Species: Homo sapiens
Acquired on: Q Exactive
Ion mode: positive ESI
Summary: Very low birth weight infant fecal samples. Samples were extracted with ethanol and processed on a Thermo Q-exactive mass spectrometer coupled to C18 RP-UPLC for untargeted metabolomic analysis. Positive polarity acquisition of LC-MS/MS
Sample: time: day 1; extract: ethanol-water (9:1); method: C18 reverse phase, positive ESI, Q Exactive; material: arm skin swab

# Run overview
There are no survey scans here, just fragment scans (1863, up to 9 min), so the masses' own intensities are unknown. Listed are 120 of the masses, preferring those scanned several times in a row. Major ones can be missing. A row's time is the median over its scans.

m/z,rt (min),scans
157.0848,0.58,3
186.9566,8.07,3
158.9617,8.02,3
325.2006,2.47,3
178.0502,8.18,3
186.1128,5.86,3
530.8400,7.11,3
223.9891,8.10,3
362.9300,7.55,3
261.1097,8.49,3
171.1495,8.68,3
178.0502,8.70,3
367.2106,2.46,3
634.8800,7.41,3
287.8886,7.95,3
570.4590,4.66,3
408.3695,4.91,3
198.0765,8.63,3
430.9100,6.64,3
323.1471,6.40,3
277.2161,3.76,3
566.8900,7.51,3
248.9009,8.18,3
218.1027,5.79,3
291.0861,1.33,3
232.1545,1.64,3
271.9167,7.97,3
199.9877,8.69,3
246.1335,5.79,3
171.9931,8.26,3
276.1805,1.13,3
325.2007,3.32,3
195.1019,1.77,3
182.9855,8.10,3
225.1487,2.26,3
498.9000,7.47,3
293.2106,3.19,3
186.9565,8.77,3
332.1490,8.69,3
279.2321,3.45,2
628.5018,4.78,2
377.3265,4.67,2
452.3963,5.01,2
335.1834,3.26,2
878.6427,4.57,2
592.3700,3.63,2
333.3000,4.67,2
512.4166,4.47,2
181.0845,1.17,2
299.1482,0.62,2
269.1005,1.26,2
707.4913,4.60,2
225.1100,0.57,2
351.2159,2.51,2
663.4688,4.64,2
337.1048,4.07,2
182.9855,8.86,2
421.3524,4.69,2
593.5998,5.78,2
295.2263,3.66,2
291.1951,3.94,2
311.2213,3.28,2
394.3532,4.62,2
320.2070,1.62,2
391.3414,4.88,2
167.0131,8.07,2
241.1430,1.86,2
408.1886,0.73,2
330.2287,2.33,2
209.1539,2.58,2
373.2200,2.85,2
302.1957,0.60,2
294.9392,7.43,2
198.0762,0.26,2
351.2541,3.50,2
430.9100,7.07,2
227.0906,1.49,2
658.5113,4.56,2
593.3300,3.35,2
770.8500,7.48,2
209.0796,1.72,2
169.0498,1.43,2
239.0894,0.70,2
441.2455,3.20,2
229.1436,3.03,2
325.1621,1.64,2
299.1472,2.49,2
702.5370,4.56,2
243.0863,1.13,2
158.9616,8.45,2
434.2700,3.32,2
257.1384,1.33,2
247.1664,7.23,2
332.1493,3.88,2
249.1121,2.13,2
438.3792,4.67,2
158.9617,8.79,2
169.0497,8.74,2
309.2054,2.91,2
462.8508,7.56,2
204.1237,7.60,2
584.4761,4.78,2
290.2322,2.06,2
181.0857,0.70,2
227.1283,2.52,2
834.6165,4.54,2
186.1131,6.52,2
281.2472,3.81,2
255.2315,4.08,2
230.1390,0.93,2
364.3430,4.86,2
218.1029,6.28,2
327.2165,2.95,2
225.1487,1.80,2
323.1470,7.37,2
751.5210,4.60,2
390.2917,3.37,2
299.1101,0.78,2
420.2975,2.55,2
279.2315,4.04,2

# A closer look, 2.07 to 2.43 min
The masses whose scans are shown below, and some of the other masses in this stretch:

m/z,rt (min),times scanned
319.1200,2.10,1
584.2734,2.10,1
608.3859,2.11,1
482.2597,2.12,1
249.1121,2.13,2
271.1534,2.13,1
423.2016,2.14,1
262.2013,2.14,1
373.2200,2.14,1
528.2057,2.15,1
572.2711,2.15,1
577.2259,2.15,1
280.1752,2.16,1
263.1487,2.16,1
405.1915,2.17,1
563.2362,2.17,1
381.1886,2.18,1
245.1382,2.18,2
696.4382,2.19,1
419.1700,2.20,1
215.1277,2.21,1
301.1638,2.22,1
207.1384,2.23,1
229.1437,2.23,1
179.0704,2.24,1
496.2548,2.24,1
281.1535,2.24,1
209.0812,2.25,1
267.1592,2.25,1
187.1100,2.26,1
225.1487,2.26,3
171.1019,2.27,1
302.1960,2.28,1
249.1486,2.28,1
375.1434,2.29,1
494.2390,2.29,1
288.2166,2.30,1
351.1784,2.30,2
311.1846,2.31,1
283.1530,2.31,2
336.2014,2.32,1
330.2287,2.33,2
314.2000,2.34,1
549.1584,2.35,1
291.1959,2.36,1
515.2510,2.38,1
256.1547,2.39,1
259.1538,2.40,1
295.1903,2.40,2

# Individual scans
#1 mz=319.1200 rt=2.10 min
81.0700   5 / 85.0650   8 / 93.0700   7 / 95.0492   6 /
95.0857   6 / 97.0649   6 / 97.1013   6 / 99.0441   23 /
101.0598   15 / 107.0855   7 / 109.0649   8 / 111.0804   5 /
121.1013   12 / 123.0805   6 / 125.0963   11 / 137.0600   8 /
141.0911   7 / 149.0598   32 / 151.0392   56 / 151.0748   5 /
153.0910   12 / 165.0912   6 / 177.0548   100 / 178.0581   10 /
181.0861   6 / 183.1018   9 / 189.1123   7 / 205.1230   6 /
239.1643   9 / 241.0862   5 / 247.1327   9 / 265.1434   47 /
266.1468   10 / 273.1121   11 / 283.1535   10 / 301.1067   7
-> C17H19O6+; most likely C17H18O6 as [M+H]+. No structure assigned. Confidence 0.90.
Peak assignments:
  81.0700 = C6H9+
  85.0650 = C5H9O+
  93.0700 = C7H9+
  95.0492 = C6H7O+
  95.0857 = C7H11+
  97.0649 = C6H9O+
  97.1013 = C7H13+
  99.0441 = C5H7O2+
  101.0598 = C5H9O2+
  107.0855 = C8H11+
  109.0649 = C7H9O+
  111.0804 = C7H11O+
  121.1013 = C9H13+
  125.0963 = C8H13O+
  137.0600 = C8H9O2+
  141.0911 = C8H13O2+
  149.0598 = C9H9O2+
  151.0392 = C8H7O3+
  151.0748 = C9H11O2+
  153.0910 = C9H13O2+
  165.0912 = C10H13O2+
  177.0548 = C10H9O3+
  181.0861 = C10H13O3+
  183.1018 = C10H15O3+
  205.1230 = C13H17O2+
  241.0862 = C15H13O3+ loss of C2H6O3
  247.1327 = C15H19O3+ loss of C2O3
  273.1121 = C16H17O4+ loss of CH2O2
  301.1067 = C17H17O5+ loss of H2O

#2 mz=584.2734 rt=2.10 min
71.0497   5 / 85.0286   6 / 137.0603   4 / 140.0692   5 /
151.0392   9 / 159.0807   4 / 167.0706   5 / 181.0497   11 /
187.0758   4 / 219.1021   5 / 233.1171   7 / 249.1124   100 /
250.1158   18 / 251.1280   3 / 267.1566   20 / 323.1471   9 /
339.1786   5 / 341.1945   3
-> C28H42NO12+; most likely C28H38O12 as [M+NH4]+. No structure assigned. Confidence 0.95.
Peak assignments:
  71.0497 = C4H7O+
  85.0286 = C4H5O2+
  151.0392 = C8H7O3+
  167.0706 = C9H11O3+
  181.0497 = C9H9O4+
  219.1021 = C13H15O3+
  233.1171 = C14H17O3+
  249.1124 = C14H17O4+
  339.1786 = C18H27O6+
Candidates for C28H38O12 [M+NH4]+, with the chance of each:
  COc1cc(C2c3c(cc(OC)c(O)c3OC)CC(OC)C2COC2OC(C)C(O)C(O)C2O)cc(OC)c1O (in silico) 0.15
  COc1cc(C2c3c(cc(OC)c(O)c3OC)CC(CO)C2COC2OC(C)C(O)C(O)C2O)cc(OC)c1O 0.12
  COc1cc(C2c3cc(OC)c(O)c(OC)c3CC(CO)C2COC2OC(C)C(O)C(O)C2O)cc(OC)c1O 0.05
  COc1cc(C2c3c(cc(OC)c(O)c3OC)CC(COC3OC(C)C(O)C(O)C3O)C2CO)cc(OC)c1O 0.03
  none of these 0.65

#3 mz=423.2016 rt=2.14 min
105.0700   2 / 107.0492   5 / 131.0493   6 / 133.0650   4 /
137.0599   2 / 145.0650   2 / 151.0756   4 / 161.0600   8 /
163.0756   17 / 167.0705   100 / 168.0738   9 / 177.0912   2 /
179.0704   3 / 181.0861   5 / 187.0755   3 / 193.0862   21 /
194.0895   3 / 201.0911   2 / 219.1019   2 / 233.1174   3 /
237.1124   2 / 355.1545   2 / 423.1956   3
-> Tentatively 5,5'-Dimethoxysecoisolariciresinol, COc1cc(CC(CO)C(CO)Cc2cc(OC)c(O)c(OC)c2)cc(OC)c1O (C22H30O8, [M+H]+). Confidence 0.56.
Peak assignments:
  107.0492 = C7H7O+
  131.0493 = C9H7O+
  161.0600 = C10H9O2+
  163.0756 = C10H11O2+
  167.0705 = C9H11O3+
  181.0861 = C10H13O3+
  193.0862 = C11H13O3+
Candidates for C22H30O8 [M+H]+, with the chance of each:
  5,5'-Dimethoxysecoisolariciresinol, COc1cc(CC(CO)C(CO)Cc2cc(OC)c(O)c(OC)c2)cc(OC)c1O 0.56
  COc1cc(CC(O)C(O)CC(O)CCc2cc(OC)c(O)c(OC)c2)ccc1O 0.04
  none of these 0.40

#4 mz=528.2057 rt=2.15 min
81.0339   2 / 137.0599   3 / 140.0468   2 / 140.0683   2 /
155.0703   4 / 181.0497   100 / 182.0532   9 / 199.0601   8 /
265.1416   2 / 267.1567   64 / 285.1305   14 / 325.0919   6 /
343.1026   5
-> C24H34NO12+; most likely C24H30O12 as [M+NH4]+. No structure assigned. Confidence 0.92.
Peak assignments:
  181.0497 = C9H9O4+
  199.0601 = C9H11O5+
  325.0919 = C15H17O8+
  343.1026 = C15H19O9+

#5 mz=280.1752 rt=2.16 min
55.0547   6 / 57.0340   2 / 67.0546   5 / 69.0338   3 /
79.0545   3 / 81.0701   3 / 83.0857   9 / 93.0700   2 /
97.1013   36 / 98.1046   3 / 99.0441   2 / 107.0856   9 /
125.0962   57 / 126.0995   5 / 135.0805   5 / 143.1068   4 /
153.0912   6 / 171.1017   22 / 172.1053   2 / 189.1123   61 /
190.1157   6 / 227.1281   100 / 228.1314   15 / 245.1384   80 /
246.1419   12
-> C12H26NO6+; most likely C12H22O6 as [M+NH4]+. No structure assigned. Confidence 1.00.
Peak assignments:
  55.0547 = C4H7+
  67.0546 = C5H7+
  83.0857 = C6H11+
  97.1013 = C7H13+
  107.0856 = C8H11+
  125.0962 = C8H13O+
  135.0805 = C9H11O+
  143.1068 = C8H15O2+
  153.0912 = C9H13O2+
  171.1017 = C9H15O3+
  189.1123 = C9H17O4+ loss of C3H9NO2
  227.1281 = C12H19O4+ loss of 2 H2O + NH3
  245.1384 = C12H21O5+ loss of H2O + NH3

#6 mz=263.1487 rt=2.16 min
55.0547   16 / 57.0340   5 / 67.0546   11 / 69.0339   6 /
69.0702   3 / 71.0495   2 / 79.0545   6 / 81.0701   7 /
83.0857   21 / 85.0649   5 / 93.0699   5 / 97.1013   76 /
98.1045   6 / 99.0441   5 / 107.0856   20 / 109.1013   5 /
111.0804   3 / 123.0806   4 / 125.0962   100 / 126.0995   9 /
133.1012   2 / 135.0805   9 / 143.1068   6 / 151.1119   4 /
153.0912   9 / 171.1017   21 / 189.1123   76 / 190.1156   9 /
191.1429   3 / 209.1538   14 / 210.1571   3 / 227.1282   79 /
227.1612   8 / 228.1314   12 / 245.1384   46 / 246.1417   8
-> Comes out with scan 5, and together they fit one molecule, C12H22O6, as [M+NH4]+ there and [M+H]+ here. Level 3: C12H22O6 | [M+H]+ | MG 9:1;O2 or isomer. Only the carbons, unsaturation and extra oxygens of the chain are known.
Peak assignments:
  55.0547 = C4H7+
  57.0340 = C3H5O+
  67.0546 = C5H7+
  69.0339 = C4H5O+
  69.0702 = C5H9+
  79.0545 = C6H7+
  81.0701 = C6H9+
  83.0857 = C6H11+
  93.0699 = C7H9+
  97.1013 = C7H13+
  107.0856 = C8H11+
  109.1013 = C8H13+
  111.0804 = C7H11O+
  125.0962 = C8H13O+
  135.0805 = C9H11O+
  143.1068 = C8H15O2+
  153.0912 = C9H13O2+
  171.1017 = C9H15O3+ loss of C3H8O3
  189.1123 = C9H17O4+ loss of C3H6O2
  227.1282 = C12H19O4+ loss of 2 H2O
  245.1384 = C12H21O5+ loss of H2O

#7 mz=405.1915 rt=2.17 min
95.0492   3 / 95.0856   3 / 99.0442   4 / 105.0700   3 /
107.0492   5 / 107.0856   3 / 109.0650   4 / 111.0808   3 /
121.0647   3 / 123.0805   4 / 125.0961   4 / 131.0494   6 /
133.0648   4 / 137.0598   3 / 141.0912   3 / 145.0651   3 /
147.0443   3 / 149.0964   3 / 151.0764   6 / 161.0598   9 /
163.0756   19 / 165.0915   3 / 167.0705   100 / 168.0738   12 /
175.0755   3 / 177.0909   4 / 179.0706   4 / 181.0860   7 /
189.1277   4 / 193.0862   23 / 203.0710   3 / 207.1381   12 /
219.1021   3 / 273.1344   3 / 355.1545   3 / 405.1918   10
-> Elutes with scan 3, and together they fit one molecule, C22H30O8, as [M+H]+ there and [M+H-H2O]+ here. The ion is then C22H29O7+.
Peak assignments:
  99.0442 = C5H7O2+
  107.0492 = C7H7O+
  109.0650 = C7H9O+
  131.0494 = C9H7O+
  133.0648 = C9H9O+
  151.0764 = C9H11O2+
  161.0598 = C10H9O2+
  163.0756 = C10H11O2+
  167.0705 = C9H11O3+
  181.0860 = C10H13O3+
  189.1277 = C13H17O+
  193.0862 = C11H13O3+
  207.1381 = C13H19O2+
  405.1918 = C22H29O7+ (precursor)

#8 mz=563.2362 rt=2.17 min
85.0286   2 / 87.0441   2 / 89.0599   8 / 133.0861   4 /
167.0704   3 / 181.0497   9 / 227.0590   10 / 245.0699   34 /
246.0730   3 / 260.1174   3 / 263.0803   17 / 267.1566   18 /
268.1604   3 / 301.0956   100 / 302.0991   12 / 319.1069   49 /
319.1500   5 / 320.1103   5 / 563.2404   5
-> Level 4: C32H32F2N2O5 | [M+H]+.
Peak assignments:
  263.0803 = C16H11N2O2+
  267.1566 = C16H21F2O+
  319.1069 = C19H15N2O3+
  563.2404 = C32H33F2N2O5+ (precursor)

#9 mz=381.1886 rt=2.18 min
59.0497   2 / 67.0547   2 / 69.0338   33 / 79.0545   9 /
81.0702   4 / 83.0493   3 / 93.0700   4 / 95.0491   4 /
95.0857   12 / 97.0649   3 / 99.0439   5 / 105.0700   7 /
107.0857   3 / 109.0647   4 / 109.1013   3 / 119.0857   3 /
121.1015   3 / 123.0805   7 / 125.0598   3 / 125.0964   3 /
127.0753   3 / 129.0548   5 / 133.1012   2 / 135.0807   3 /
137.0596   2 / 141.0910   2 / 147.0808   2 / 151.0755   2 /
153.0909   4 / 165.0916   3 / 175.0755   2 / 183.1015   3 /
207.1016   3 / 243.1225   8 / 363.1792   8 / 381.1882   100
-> Ion formula probably C18H30NaO7+. A better scan would help confirm this. Confidence 0.69.
Peak assignments:
  59.0497 = C3H7O+
  67.0547 = C5H7+
  69.0338 = C4H5O+
  79.0545 = C6H7+
  81.0702 = C6H9+
  83.0493 = C5H7O+
  93.0700 = C7H9+
  95.0491 = C6H7O+
  95.0857 = C7H11+
  97.0649 = C6H9O+
  99.0439 = C5H7O2+
  105.0700 = C8H9+
  107.0857 = C8H11+
  109.0647 = C7H9O+
  109.1013 = C8H13+
  119.0857 = C9H11+
  121.1015 = C9H13+
  125.0598 = C7H9O2+
  125.0964 = C8H13O+
  127.0753 = C7H11O2+
  129.0548 = C6H9O3+
  133.1012 = C10H13+
  135.0807 = C9H11O+
  137.0596 = C8H9O2+
  141.0910 = C8H13O2+
  147.0808 = C10H11O+
  151.0755 = C9H11O2+
  153.0909 = C9H13O2+
  165.0916 = C10H13O2+
  175.0755 = C11H11O2+
  183.1015 = C10H15O3+
  207.1016 = C12H15O3+
  243.1225 = C12H19O5+
  363.1792 = C18H28NaO6+ loss of H2O
  381.1882 = C18H30NaO7+ (precursor)

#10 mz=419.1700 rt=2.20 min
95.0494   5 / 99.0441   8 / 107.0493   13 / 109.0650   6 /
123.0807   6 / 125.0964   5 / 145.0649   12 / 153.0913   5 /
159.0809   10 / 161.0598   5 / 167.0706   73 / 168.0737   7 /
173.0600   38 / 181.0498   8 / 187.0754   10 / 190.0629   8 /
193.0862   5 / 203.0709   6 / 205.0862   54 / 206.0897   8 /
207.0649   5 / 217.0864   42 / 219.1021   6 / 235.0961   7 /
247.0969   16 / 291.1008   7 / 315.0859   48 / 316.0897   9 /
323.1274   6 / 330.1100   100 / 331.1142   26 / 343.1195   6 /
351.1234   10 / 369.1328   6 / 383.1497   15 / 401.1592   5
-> C22H26O8, [M+H]+: syringaresinol or an isomer (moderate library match). Oc1c(OC)cc(C2OCC3C(c4cc(OC)c(O)c(OC)c4)OCC23)cc1OC.
Peak assignments:
  107.0493 = C7H7O+
  145.0649 = C10H9O+
  167.0706 = C9H11O3+
  173.0600 = C11H9O2+
  181.0498 = C9H9O4+
  187.0754 = C12H11O2+
  203.0709 = C12H11O3+
  205.0862 = C12H13O3+
  217.0864 = C13H13O3+
  219.1021 = C13H15O3+
  235.0961 = C13H15O4+
  247.0969 = C14H15O4+
  291.1008 = C19H15O3+
  315.0859 = C17H15O6+
  330.1100 = C18H18O6+•
  343.1195 = C19H19O6+ loss of C3H8O2
  351.1234 = C21H19O5+

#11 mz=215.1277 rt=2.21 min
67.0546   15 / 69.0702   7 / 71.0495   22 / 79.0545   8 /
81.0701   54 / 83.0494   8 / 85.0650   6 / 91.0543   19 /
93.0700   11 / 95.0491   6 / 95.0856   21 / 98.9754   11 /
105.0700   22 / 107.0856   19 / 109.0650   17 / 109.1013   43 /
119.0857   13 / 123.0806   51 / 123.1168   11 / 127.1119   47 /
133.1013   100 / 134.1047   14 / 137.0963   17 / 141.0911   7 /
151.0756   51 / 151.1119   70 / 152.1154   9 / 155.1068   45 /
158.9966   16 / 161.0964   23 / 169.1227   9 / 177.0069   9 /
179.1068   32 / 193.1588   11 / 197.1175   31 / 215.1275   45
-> C11H19O4+; most likely C11H18O4 as [M+H]+. No structure assigned. Confidence 0.87.
Peak assignments:
  67.0546 = C5H7+
  69.0702 = C5H9+
  71.0495 = C4H7O+
  79.0545 = C6H7+
  81.0701 = C6H9+
  83.0494 = C5H7O+
  85.0650 = C5H9O+
  91.0543 = C7H7+
  93.0700 = C7H9+
  95.0491 = C6H7O+
  95.0856 = C7H11+
  105.0700 = C8H9+
  107.0856 = C8H11+
  109.0650 = C7H9O+
  109.1013 = C8H13+
  119.0857 = C9H11+
  123.1168 = C9H15+ loss of C2H4O4
  127.1119 = C8H15O+ loss of C3H4O3
  133.1013 = C10H13+
  137.0963 = C9H13O+ loss of C2H6O3
  141.0911 = C8H13O2+ loss of C3H6O2
  151.0756 = C9H11O2+
  151.1119 = C10H15O+ loss of CH2O2 + H2O
  155.1068 = C9H15O2+ loss of C2H4O2
  161.0964 = C11H13O+ loss of 3 H2O
  169.1227 = C10H17O2+ loss of CH2O2
  179.1068 = C11H15O2+ loss of 2 H2O
  197.1175 = C11H17O3+ loss of H2O
  215.1275 = C11H19O4+ (precursor)

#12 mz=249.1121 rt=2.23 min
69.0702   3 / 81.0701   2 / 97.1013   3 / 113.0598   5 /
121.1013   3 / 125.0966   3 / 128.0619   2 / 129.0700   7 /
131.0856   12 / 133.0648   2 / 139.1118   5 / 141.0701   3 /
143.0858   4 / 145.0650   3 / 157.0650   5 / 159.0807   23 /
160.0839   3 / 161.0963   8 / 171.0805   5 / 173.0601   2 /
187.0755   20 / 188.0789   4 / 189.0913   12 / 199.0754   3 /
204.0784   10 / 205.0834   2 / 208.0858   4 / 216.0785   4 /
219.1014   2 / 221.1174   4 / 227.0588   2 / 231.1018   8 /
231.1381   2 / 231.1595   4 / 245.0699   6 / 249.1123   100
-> Ion formula C14H17O4+; adduct and structure open. Confidence 1.00.
Peak assignments:
  69.0702 = C5H9+
  81.0701 = C6H9+
  97.1013 = C7H13+
  113.0598 = C6H9O2+
  121.1013 = C9H13+
  125.0966 = C8H13O+
  129.0700 = C10H9+
  131.0856 = C10H11+
  133.0648 = C9H9O+
  141.0701 = C11H9+
  143.0858 = C11H11+
  145.0650 = C10H9O+
  157.0650 = C11H9O+ loss of C3H8O3
  159.0807 = C11H11O+ loss of C3H6O3
  161.0963 = C11H13O+ loss of C3H4O3
  171.0805 = C12H11O+ loss of C2H6O3
  173.0601 = C11H9O2+ loss of C3H8O2
  187.0755 = C12H11O2+ loss of C2H6O2
  189.0913 = C12H13O2+ loss of C2H4O2
  199.0754 = C13H11O2+
  204.0784 = C12H12O3+•
  216.0785 = C13H12O3+•
  219.1014 = C13H15O3+ loss of CH2O
  221.1174 = C13H17O3+ loss of CO
  231.1018 = C14H15O3+ loss of H2O
  249.1123 = C14H17O4+ (precursor)

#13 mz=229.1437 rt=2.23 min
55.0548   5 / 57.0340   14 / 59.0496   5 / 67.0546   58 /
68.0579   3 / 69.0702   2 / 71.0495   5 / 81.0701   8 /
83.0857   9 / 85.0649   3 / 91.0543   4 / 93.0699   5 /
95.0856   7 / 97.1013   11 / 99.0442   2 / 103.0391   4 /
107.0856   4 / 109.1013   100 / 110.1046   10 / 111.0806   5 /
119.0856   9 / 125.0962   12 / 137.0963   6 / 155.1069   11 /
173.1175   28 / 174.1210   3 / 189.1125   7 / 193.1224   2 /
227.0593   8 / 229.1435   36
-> C12H21O4+; most likely C12H20O4 as [M+H]+. No structure assigned. Confidence 0.95.
Peak assignments:
  55.0548 = C4H7+
  57.0340 = C3H5O+
  59.0496 = C3H7O+
  67.0546 = C5H7+
  71.0495 = C4H7O+
  81.0701 = C6H9+
  83.0857 = C6H11+
  91.0543 = C7H7+
  93.0699 = C7H9+
  95.0856 = C7H11+
  97.1013 = C7H13+
  107.0856 = C8H11+
  109.1013 = C8H13+
  111.0806 = C7H11O+
  119.0856 = C9H11+
  125.0962 = C8H13O+
  137.0963 = C9H13O+ loss of C3H8O3
  155.1069 = C9H15O2+ loss of C3H6O2
  173.1175 = C9H17O3+ loss of C3H4O
  189.1125 = C9H17O4+ loss of C3H4
  229.1435 = C12H21O4+ (precursor)

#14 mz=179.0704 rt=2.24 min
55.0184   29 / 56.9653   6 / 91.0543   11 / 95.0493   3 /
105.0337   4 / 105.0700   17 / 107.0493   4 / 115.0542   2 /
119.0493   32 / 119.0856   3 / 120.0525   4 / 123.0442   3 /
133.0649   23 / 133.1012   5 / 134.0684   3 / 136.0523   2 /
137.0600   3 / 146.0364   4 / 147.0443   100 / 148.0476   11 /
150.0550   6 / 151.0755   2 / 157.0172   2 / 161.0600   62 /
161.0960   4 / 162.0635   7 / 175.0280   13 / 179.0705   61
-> Neutral formula C10H10O3 ([M+H]+); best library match Coniferyl aldehyde, SMILES COc1cc(C=CC=O)ccc1O.
Peak assignments:
  55.0184 = C3H3O+
  91.0543 = C7H7+ benzyl/tropylium
  95.0493 = C6H7O+ loss of C4H4O2
  105.0700 = C8H9+ loss of C2H2O3
  115.0542 = C9H7+ loss of CH2O2 + H2O
  119.0493 = C8H7O+ loss of C2H4O2
  123.0442 = C7H7O2+ loss of C3H4O
  133.0649 = C9H9O+ loss of CH2O2
  137.0600 = C8H9O2+ loss of C2H2O
  147.0443 = C9H7O2+ coumaroyl acylium
  151.0755 = C9H11O2+ loss of CO
  161.0600 = C10H9O2+ loss of H2O
  179.0705 = C10H11O3+ (precursor)

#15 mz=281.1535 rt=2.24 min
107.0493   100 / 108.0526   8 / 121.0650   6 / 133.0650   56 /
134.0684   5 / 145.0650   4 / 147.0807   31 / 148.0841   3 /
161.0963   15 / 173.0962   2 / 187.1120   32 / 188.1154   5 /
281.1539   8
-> Ion formula C19H21O2+; adduct and structure open. Confidence 0.98.
Peak assignments:
  107.0493 = C7H7O+
  121.0650 = C8H9O+
  133.0650 = C9H9O+
  145.0650 = C10H9O+
  147.0807 = C10H11O+
  161.0963 = C11H13O+
  187.1120 = C13H15O+ loss of C6H6O
  281.1539 = C19H21O2+ (precursor)

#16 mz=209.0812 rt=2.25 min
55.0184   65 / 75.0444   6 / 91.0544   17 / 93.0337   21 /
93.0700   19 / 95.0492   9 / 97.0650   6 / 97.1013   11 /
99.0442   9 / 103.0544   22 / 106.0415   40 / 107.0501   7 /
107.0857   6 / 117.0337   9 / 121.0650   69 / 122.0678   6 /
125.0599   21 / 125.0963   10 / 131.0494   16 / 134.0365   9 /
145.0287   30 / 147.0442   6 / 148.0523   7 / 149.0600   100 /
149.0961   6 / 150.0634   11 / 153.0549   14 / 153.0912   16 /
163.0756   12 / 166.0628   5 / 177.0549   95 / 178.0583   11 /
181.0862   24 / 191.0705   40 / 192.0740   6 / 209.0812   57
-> Formula C11H12O4, ion [M+H]+. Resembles Sinapaldehyde (COc1cc(C=CC=O)cc(OC)c1O) but not peak for peak; possibly an isomer.
Peak assignments:
  55.0184 = C3H3O+
  91.0544 = C7H7+
  93.0700 = C7H9+
  103.0544 = C8H7+
  107.0501 = C7H7O+
  117.0337 = C8H5O+ loss of C3H8O3
  121.0650 = C8H9O+ loss of C3H4O3
  131.0494 = C9H7O+ loss of C2H6O3
  145.0287 = C9H5O2+
  147.0442 = C9H7O2+ loss of C2H6O2
  149.0600 = C9H9O2+ loss of C2H4O2
  153.0549 = C8H9O3+ loss of C3H4O
  177.0549 = C10H9O3+ loss of CH4O
  191.0705 = C11H11O3+ loss of H2O
  209.0812 = C11H13O4+ (precursor)

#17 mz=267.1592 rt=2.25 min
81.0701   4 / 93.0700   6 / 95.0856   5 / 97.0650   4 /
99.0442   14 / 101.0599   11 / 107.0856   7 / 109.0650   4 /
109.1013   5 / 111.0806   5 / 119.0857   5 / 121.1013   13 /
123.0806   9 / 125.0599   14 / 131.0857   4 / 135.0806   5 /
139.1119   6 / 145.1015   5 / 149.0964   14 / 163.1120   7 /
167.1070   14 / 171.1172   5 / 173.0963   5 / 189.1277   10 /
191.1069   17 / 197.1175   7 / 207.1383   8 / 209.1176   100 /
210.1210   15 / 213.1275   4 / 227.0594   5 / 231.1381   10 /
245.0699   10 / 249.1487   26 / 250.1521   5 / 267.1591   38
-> Ion formula C15H23O4+; adduct and structure open. Confidence 1.00.
Peak assignments:
  81.0701 = C6H9+
  93.0700 = C7H9+
  95.0856 = C7H11+
  97.0650 = C6H9O+
  99.0442 = C5H7O2+
  101.0599 = C5H9O2+
  107.0856 = C8H11+
  109.0650 = C7H9O+
  109.1013 = C8H13+
  111.0806 = C7H11O+
  119.0857 = C9H11+
  121.1013 = C9H13+
  125.0599 = C7H9O2+
  131.0857 = C10H11+
  135.0806 = C9H11O+
  139.1119 = C9H15O+
  145.1015 = C11H13+
  149.0964 = C10H13O+
  163.1120 = C11H15O+
  167.1070 = C10H15O2+
  171.1172 = C13H15+
  173.0963 = C12H13O+
  189.1277 = C13H17O+ loss of C2H6O3
  191.1069 = C12H15O2+ loss of C3H8O2
  197.1175 = C11H17O3+ loss of C4H6O
  207.1383 = C13H19O2+ loss of C2H4O2
  209.1176 = C12H17O3+ loss of C3H6O
  213.1275 = C15H17O+ loss of 3 H2O
  231.1381 = C15H19O2+ loss of 2 H2O
  249.1487 = C15H21O3+ loss of H2O
  267.1591 = C15H23O4+ (precursor)

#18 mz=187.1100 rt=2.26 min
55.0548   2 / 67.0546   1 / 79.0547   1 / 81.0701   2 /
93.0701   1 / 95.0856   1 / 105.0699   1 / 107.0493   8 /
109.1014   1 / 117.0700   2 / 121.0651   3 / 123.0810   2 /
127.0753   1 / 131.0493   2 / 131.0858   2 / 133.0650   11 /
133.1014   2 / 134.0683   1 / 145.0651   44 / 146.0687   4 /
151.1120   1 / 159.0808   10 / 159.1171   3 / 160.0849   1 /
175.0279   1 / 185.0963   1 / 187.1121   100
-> Ion formula C13H15O+; adduct and structure open. Confidence 0.91.
Peak assignments:
  55.0548 = C4H7+
  107.0493 = C7H7O+ loss of C6H8
  117.0700 = C9H9+ loss of C4H6O
  121.0651 = C8H9O+ loss of C5H6
  131.0493 = C9H7O+ loss of C4H8
  133.0650 = C9H9O+ loss of C4H6
  133.1014 = C10H13+ loss of C3H2O
  145.0651 = C10H9O+ loss of C3H6
  159.0808 = C11H11O+ loss of C2H4
  159.1171 = C12H15+ loss of CO
  187.1121 = C13H15O+ (precursor)

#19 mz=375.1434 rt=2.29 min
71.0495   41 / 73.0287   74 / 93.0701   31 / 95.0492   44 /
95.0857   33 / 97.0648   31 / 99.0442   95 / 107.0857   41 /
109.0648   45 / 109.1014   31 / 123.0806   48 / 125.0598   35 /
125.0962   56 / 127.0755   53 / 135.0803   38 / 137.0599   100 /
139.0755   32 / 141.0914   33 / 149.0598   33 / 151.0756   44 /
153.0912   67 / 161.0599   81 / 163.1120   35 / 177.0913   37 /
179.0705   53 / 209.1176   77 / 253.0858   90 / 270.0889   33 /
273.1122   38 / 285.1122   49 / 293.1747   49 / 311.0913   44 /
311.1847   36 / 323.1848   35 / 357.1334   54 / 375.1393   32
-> Precursor ion composition C20H23O7+; no structure assigned.
Peak assignments:
  71.0495 = C4H7O+
  73.0287 = C3H5O2+
  93.0701 = C7H9+
  95.0492 = C6H7O+
  95.0857 = C7H11+
  97.0648 = C6H9O+
  99.0442 = C5H7O2+
  107.0857 = C8H11+
  109.0648 = C7H9O+
  109.1014 = C8H13+
  125.0598 = C7H9O2+
  125.0962 = C8H13O+
  127.0755 = C7H11O2+
  135.0803 = C9H11O+
  137.0599 = C8H9O2+
  139.0755 = C8H11O2+
  141.0914 = C8H13O2+
  149.0598 = C9H9O2+
  151.0756 = C9H11O2+
  153.0912 = C9H13O2+
  161.0599 = C10H9O2+
  163.1120 = C11H15O+
  177.0913 = C11H13O2+
  179.0705 = C10H11O3+
  209.1176 = C12H17O3+
  253.0858 = C16H13O3+
  270.0889 = C16H14O4+•
  273.1122 = C16H17O4+
  285.1122 = C17H17O4+ loss of C3H6O3
  311.0913 = C18H15O5+
  357.1334 = C20H21O6+ loss of H2O

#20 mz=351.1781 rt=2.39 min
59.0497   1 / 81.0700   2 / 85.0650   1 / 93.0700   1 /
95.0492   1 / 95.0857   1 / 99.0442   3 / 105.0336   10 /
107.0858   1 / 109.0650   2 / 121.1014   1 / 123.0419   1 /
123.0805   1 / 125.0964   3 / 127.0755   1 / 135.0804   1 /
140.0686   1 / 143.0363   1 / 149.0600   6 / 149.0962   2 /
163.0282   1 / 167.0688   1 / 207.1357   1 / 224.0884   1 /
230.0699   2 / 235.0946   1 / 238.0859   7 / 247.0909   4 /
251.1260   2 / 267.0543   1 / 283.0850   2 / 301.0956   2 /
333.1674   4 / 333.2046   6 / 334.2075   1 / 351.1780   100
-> C17H28NaO6+; most likely C17H28O6 as [M+Na]+. No structure assigned. Confidence 0.93.
Peak assignments:
  59.0497 = C3H7O+
  81.0700 = C6H9+
  85.0650 = C5H9O+
  93.0700 = C7H9+
  95.0492 = C6H7O+
  95.0857 = C7H11+
  99.0442 = C5H7O2+
  105.0336 = C7H5O+
  107.0858 = C8H11+
  109.0650 = C7H9O+
  121.1014 = C9H13+
  123.0419 = C5H8NaO2+
  125.0964 = C8H13O+
  127.0755 = C7H11O2+
  135.0804 = C9H11O+
  149.0600 = C9H9O2+
  149.0962 = C10H13O+
  167.0688 = C7H12NaO3+
  207.1357 = C11H20NaO2+
  235.0946 = C11H16NaO4+
  251.1260 = C12H20NaO4+
  333.1674 = C17H26NaO5+ loss of H2O
  351.1780 = C17H28NaO6+ (precursor)

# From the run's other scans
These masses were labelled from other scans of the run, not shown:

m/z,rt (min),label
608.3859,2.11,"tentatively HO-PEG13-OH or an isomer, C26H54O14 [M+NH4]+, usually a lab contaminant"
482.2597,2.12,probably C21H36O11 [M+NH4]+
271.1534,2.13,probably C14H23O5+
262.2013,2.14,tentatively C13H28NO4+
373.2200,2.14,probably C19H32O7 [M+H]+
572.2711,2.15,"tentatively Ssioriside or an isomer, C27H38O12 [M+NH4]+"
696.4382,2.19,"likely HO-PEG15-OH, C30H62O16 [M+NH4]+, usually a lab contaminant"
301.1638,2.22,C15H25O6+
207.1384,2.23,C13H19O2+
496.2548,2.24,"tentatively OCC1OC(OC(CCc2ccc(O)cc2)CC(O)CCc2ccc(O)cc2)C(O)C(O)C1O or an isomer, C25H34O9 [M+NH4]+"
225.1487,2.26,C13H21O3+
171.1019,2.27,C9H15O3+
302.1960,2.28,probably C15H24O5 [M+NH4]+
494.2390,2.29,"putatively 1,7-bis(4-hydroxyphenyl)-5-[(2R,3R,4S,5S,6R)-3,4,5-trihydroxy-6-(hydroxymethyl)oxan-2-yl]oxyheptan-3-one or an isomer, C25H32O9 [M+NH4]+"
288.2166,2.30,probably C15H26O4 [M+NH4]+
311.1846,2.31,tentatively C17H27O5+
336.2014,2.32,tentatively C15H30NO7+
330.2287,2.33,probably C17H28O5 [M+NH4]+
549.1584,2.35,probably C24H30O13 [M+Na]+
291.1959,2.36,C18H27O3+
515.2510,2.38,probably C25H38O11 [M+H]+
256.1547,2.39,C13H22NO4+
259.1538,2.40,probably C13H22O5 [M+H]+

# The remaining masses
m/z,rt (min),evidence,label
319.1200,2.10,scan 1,probably C17H18O6 [M+H]+
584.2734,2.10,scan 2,probably C28H38O12 [M+NH4]+
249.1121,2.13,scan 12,C14H17O4+
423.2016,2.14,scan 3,"tentatively 5,5'-Dimethoxysecoisolariciresinol, C22H30O8 [M+H]+"
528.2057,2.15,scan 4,probably C24H30O12 [M+NH4]+
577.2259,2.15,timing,probably [M+Na]+ of the molecule that gives 572.2711 (tentatively Ssioriside or an isomer)
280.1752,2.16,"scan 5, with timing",probably [M+NH4]+ of the molecule that gives 263.1487 (tentatively MG 9:1;O2 or an isomer)
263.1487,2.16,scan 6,"tentatively MG 9:1;O2 or an isomer, C12H22O6 [M+H]+"
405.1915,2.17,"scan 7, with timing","probably [M+H-H2O]+ of the molecule that gives 423.2016 (tentatively 5,5'-Dimethoxysecoisolariciresinol)"
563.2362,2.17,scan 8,probably C32H32F2N2O5 [M+H]+
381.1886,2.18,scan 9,tentatively C18H30NaO7+
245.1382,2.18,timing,probably [M+H-H2O]+ of the molecule that gives 263.1487 (tentatively MG 9:1;O2 or an isomer)
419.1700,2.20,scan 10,"tentatively syringaresinol or an isomer, C22H26O8 [M+H]+"
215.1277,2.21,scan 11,probably C11H18O4 [M+H]+
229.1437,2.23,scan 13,probably C12H20O4 [M+H]+
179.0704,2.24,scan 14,"putatively Coniferyl aldehyde, C10H10O3 [M+H]+"
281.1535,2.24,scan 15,C19H21O2+
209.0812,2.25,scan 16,"tentatively Sinapaldehyde or an isomer, C11H12O4 [M+H]+"
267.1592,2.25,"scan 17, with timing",probably [M+H-H2O]+ of the molecule that gives 302.1960 (C15H24O5)
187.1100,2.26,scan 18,C13H15O+
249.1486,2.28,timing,probably [M+H-2H2O]+ of the molecule that gives 302.1960 (C15H24O5)
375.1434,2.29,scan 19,C20H23O7+
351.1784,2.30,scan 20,probably C17H28O6 [M+Na]+
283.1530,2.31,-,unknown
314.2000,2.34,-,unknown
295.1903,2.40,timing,probably [M+H-H2O]+ of the molecule that gives 330.2287 (C17H28O5)

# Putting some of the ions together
- At 2.14 min, 2 masses probably come from one molecule, tentatively 5,5'-Dimethoxysecoisolariciresinol (C22H30O8): 423.2016 [M+H]+ and 405.1915 [M+H-H2O]+.
- At 2.15 min, 2 masses probably come from one molecule, tentatively Ssioriside or an isomer (C27H38O12): 572.2711 [M+NH4]+ and 577.2259 [M+Na]+.
- At 2.16 min, 3 masses probably come from one molecule, tentatively MG 9:1;O2 or an isomer (C12H22O6): 263.1487 [M+H]+, 280.1752 [M+NH4]+ and 245.1382 [M+H-H2O]+.
- At 2.28 min, 3 masses probably come from one molecule, C15H24O5: 302.1960 [M+NH4]+, 267.1592 [M+H-H2O]+ and 249.1486 [M+H-2H2O]+.
- At 2.33 min, 2 masses probably come from one molecule, C17H28O5: 330.2287 [M+NH4]+ and 295.1903 [M+H-H2O]+.